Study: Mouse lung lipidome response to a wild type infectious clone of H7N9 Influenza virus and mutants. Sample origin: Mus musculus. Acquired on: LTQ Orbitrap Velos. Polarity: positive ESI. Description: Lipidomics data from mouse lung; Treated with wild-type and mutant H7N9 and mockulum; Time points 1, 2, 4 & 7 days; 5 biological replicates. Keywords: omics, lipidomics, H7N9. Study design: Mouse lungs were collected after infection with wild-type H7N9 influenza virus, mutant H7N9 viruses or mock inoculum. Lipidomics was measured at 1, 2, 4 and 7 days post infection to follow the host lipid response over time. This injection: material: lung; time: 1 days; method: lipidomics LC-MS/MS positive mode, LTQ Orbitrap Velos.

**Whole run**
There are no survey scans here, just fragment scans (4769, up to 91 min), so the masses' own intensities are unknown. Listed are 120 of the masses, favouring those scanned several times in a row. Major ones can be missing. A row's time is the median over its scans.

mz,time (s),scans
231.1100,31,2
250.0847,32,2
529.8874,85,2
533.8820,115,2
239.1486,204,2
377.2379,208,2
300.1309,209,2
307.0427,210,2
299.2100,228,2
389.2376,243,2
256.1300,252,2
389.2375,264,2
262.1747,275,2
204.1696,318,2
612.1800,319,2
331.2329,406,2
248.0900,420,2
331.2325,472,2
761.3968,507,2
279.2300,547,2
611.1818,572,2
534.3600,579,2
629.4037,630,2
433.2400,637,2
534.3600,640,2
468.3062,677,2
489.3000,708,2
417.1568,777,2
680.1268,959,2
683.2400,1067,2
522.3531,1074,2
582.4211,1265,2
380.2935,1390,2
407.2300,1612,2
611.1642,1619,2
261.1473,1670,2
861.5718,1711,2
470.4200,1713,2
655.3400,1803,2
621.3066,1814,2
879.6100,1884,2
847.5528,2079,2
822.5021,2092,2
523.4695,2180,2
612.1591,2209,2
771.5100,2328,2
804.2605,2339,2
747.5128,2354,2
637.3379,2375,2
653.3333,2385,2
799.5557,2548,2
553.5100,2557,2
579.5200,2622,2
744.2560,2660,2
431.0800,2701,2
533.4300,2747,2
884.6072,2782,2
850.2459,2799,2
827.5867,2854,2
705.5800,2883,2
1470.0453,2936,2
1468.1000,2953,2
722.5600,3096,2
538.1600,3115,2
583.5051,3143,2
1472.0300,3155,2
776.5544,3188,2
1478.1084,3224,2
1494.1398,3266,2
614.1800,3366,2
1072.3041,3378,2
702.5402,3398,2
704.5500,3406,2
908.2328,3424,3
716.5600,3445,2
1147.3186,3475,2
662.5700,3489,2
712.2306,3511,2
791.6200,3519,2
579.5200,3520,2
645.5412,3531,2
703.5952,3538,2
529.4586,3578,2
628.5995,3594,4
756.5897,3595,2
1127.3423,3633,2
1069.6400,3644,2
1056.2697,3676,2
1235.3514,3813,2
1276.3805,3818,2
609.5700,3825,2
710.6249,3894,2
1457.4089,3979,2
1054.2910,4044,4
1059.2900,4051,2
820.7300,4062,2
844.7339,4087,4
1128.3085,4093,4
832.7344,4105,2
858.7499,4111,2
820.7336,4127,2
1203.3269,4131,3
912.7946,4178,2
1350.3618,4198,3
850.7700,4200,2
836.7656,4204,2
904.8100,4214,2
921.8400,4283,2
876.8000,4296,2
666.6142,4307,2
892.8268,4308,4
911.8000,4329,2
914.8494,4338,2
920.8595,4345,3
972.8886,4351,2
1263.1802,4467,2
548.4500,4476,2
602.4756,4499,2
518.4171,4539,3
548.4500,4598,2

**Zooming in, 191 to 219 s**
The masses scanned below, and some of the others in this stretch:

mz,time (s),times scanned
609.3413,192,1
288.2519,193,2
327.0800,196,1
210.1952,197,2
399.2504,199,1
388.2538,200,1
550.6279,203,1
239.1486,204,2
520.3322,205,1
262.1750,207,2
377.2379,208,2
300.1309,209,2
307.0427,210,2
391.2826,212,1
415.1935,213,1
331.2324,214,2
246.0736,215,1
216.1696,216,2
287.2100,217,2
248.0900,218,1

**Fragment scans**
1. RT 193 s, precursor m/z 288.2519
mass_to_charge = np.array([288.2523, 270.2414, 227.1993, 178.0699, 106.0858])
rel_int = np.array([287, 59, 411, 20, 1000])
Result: Likely Lauryl diethanolamide, CCCCCCCCCCCC(=O)N(CCO)CCO or a close isomer (C16H33NO3, [M+H]+). (p = 0.83). Likely class: Fatty Acyls.
Possible structures for C16H33NO3 [M+H]+ (probability): Lauryl diethanolamide, CCCCCCCCCCCC(=O)N(CCO)CCO: 0.43 | other: 0.57
Peak assignments: m/z 106.0858 C4H12NO2+ loss of C12H22O | m/z 227.1993 C14H27O2+ loss of C2H7NO | m/z 270.2414 C16H32NO2+ loss of H2O | m/z 288.2523 C16H34NO3+ (precursor)

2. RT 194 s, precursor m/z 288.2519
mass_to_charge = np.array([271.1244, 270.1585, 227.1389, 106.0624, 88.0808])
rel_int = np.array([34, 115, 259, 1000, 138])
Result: Tentative composition C16H34NO3+. (p = 0.86)

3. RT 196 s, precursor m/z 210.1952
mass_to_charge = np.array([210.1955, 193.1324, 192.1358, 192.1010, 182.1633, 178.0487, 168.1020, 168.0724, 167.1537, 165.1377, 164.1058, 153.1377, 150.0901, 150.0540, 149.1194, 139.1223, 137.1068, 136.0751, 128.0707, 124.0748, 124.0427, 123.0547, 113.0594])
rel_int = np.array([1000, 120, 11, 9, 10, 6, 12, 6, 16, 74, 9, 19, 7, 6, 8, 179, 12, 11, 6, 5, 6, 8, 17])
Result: Tentative composition C12H24N3+. The call may need more than this one scan. (p = 0.82).
Peak assignments: m/z 137.1068 C8H13N2+ loss of C4H11N | m/z 139.1223 C8H15N2+ loss of C4H9N | m/z 153.1377 C9H17N2+ loss of C3H7N | m/z 165.1377 C10H17N2+ loss of C2H7N | m/z 167.1537 C10H19N2+ loss of C2H5N | m/z 210.1955 C12H24N3+ (precursor)

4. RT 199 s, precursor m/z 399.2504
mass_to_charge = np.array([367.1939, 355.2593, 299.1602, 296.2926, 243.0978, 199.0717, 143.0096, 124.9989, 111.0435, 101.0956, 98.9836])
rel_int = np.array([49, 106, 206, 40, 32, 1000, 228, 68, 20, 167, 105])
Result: Tentative: Tri(butoxyethyl)phosphate (C18H39O7P, [M+H]+), CCCCOCCOP(=O)(OCCOCCCC)OCCOCCCC, or a close isomer.
Peak assignments: m/z 98.9836 H4O4P+ | m/z 101.0956 C6H13O+ | m/z 124.9989 C2H6O4P+ | m/z 143.0096 C2H8O5P+ | m/z 199.0717 C6H16O5P+ | m/z 243.0978 C8H20O6P+ loss of C10H20O | m/z 299.1602 C12H28O6P+ loss of C6H12O

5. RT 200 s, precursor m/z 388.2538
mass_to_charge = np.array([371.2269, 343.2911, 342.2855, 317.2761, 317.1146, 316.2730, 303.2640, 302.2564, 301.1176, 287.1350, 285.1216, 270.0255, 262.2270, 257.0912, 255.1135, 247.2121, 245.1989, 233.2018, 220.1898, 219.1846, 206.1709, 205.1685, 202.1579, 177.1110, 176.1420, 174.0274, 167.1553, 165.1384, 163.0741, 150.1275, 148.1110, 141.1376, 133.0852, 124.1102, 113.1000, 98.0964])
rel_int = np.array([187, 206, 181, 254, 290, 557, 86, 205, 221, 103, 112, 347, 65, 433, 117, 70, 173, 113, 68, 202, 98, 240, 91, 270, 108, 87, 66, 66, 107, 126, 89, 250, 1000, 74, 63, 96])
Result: Losses from the precursor: NH3 to 371.2269. Fragments with one fitting formula: 165.1384 C10H17N2+, 150.1275 C10H16N+, 148.1110 C10H14N+, 141.1376 C8H17N2+, 98.0964 C6H12N+. Formula: undetermined. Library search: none.

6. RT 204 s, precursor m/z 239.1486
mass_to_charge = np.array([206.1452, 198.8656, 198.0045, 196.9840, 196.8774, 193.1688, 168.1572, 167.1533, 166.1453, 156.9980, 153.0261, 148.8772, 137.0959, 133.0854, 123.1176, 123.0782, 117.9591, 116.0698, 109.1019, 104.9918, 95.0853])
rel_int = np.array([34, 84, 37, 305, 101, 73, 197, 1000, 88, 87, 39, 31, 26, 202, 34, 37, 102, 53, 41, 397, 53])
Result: Ion formula C10H23O6+; adduct and structure open. A better scan would help confirm this.

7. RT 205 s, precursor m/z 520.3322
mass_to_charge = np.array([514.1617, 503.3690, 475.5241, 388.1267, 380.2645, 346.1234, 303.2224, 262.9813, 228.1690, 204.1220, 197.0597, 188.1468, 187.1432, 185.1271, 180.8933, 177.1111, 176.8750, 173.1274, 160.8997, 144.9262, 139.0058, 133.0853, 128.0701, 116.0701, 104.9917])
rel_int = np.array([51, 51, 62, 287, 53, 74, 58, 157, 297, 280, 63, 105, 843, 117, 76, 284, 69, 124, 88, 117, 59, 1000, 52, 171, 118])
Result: Tentative composition C22H50NO12+. A better scan would help confirm this.

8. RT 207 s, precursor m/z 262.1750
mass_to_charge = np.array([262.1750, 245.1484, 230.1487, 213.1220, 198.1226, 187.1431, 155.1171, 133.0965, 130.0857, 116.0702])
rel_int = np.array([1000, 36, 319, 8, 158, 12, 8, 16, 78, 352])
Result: Likely formula C11H23N3O4 ([M+H]+, ion C11H24N3O4+). (p = 0.88). Likely class: Carboxylic acids and derivatives.
Possible structures for C11H23N3O4 [M+H]+ (probability): COC(=O)NCCCCNCCCNC(=O)OC (in silico): 0.22 | other: 0.78
Peak assignments: m/z 116.0702 C5H10NO2+ loss of C6H14N2O2 | m/z 130.0857 C6H12NO2+ loss of C5H12N2O2 | m/z 133.0965 C5H13N2O2+ loss of C6H11NO2 | m/z 198.1226 C9H16N3O2+ | m/z 230.1487 C10H20N3O3+ loss of CH4O | m/z 245.1484 C11H21N2O4+ loss of NH3 | m/z 262.1750 C11H24N3O4+ (precursor)

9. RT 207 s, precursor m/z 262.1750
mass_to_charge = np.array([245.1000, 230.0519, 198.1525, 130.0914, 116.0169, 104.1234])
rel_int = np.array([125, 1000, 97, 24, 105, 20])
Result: Tentative composition C11H24N3O4+. A better scan would help confirm this. Much of the strong signal is not assigned to this ion.

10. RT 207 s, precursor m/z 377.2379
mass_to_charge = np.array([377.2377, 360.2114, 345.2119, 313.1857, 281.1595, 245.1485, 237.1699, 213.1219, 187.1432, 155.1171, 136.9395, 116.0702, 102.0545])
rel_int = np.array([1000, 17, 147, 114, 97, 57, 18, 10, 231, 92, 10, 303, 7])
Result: Tentatively COC(=O)NCCCNCCCCN(CCCNC(=O)OC)C(=O)OC (C16H32N4O6, [M+H]+). (p = 0.70).
Possible structures for C16H32N4O6 [M+H]+ (probability): COC(=O)NCCCNCCCCN(CCCNC(=O)OC)C(=O)OC: 0.70 | other: 0.30
Peak assignments: m/z 116.0702 C5H10NO2+ | m/z 155.1171 C8H15N2O+ | m/z 187.1432 C9H19N2O2+ loss of C7H14N2O4 | m/z 237.1699 C11H25O5+ loss of C5H8N4O | m/z 245.1485 C11H21N2O4+ loss of C5H12N2O2 | m/z 281.1595 C13H21N4O3+ | m/z 313.1857 C14H25N4O4+ | m/z 345.2119 C15H29N4O5+ loss of CH4O | m/z 360.2114 C16H30N3O6+ loss of NH3 | m/z 377.2377 C16H33N4O6+ (precursor)

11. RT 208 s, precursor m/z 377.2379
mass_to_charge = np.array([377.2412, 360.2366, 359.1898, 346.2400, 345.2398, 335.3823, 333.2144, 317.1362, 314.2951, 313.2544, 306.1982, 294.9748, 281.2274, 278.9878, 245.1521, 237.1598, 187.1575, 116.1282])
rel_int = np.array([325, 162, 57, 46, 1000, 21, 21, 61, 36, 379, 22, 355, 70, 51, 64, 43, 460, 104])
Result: Tentative composition C16H33N4O6+. A better scan would help confirm this. Much of the strong signal is not assigned to this ion.

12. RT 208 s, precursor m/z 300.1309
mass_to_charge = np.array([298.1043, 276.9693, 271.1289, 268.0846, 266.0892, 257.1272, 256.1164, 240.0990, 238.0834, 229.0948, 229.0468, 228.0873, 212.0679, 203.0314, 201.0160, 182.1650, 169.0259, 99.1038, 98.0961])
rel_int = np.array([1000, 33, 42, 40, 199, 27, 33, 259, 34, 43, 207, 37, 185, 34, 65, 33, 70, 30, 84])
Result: Elutes with scan 8, and together they fit one molecule, C11H23N3O4, as [M+H]+ there and [M+K]+ here. So this ion is probably C11H23KN3O4+.

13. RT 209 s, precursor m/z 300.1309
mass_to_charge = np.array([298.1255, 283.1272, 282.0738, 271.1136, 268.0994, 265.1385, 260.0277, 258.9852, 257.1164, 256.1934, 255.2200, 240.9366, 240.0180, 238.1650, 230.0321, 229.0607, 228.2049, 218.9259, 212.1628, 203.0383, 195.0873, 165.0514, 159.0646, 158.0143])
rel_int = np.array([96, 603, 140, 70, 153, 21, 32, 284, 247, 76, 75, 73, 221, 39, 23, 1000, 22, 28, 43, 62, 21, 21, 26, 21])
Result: Elutes with scan 8, and the two masses fit one molecule, C11H23N3O4, as [M+H]+ there and [M+K]+ here. So this ion is probably C11H23KN3O4+.

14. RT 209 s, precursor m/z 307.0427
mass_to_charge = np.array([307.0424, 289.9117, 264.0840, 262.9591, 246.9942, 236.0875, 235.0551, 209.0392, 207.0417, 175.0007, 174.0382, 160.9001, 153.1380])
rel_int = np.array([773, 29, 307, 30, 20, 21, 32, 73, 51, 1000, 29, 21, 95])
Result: Losses from the precursor: C5H8O4 to 175.0007. Formula: undetermined. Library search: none.

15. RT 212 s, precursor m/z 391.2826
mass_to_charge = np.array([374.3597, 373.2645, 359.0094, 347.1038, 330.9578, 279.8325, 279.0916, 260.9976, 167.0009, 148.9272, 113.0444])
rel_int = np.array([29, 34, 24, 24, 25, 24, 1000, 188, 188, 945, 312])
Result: Tentative composition C24H39O4+. A better scan would help confirm this. Much of the strong signal is not assigned to this ion.

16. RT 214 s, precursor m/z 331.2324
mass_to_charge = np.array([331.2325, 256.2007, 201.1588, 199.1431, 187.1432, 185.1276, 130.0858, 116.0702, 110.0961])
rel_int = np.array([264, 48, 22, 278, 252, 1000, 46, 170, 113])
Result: Candidate ion formulas, none certain: C15H31N4O4+, score 0.88. The first would be C15H30N4O4 as [M+H]+. Assuming C15H31N4O4+: fragments: 256.2007 C13H26N3O2+, 199.1431 C10H19N2O2+, 187.1432 C9H19N2O2+, 185.1276 C9H17N2O2+, 130.0858 C6H12NO2+, 116.0702 C5H10NO2+, 110.0961 C7H12N+. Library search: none.

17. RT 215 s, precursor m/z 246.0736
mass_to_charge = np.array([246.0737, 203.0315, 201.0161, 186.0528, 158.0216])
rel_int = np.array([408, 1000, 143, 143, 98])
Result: Losses from the precursor: C2H7N to 201.0161, C2H4O2 to 186.0528. Formula: undetermined. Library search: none.

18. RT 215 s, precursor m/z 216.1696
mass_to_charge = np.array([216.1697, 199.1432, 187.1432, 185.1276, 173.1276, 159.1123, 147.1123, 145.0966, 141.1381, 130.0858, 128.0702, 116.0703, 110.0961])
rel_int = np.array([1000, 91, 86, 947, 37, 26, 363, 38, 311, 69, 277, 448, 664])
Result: Likely formula C10H21N3O2 ([M+H]+, ion C10H22N3O2+). (p = 0.82).
Peak assignments: m/z 110.0961 C7H12N+ loss of C3H10N2O2 | m/z 116.0703 C5H10NO2+ loss of C5H12N2 | m/z 128.0702 C6H10NO2+ loss of C4H12N2 | m/z 130.0858 C6H12NO2+ loss of C4H10N2 | m/z 141.1381 C8H17N2+ loss of C2H5NO2 | m/z 145.0966 C6H13N2O2+ loss of C4H9N | m/z 147.1123 C6H15N2O2+ loss of C4H7N | m/z 185.1276 C9H17N2O2+ loss of CH5N | m/z 187.1432 C9H19N2O2+ loss of CH3N | m/z 199.1432 C10H19N2O2+ loss of NH3 | m/z 216.1697 C10H22N3O2+ (precursor)

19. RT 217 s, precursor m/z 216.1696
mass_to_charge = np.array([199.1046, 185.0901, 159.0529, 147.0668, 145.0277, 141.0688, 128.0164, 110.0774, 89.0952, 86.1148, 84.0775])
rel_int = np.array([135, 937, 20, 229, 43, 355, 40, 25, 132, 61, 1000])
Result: Ion formula C10H22N3O2+; adduct and structure open. A better scan would help confirm this. Much of the strong signal is not assigned to this ion.

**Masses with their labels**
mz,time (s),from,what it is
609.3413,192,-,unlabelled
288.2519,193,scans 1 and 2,"likely Lauryl diethanolamide or an isomer, C16H33NO3 [M+H]+, usually a lab contaminant"
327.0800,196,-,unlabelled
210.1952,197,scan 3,tentatively C12H24N3+
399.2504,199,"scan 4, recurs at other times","tentatively Tri(butoxyethyl)phosphate or an isomer, C18H39O7P [M+H]+, usually a lab contaminant (perhaps background, or a peak's tail)"
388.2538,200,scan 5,unlabelled
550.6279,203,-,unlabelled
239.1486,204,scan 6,probably C10H23O6+
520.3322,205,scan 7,tentatively C22H50NO12+
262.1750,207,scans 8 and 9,probably C11H23N3O4 [M+H]+
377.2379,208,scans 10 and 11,"tentatively COC(=O)NCCCNCCCCN(CCCNC(=O)OC)C(=O)OC, C16H32N4O6 [M+H]+"
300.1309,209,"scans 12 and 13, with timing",probably [M+K]+ of the molecule that gives 262.1750 (C11H23N3O4)
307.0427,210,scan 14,unlabelled
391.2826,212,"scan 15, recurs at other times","tentatively C24H39O4+ (the spectrum may be mixed) (perhaps background, or a peak's tail)"
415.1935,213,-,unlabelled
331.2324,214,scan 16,unlabelled
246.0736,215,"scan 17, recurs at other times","unlabelled (perhaps background, or a peak's tail)"
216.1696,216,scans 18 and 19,probably C10H21N3O2 [M+H]+
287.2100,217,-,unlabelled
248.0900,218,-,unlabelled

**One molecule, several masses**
- At 207 s, 2 masses probably come from one molecule, C11H23N3O4: 262.1750 [M+H]+ and 300.1309 [M+K]+.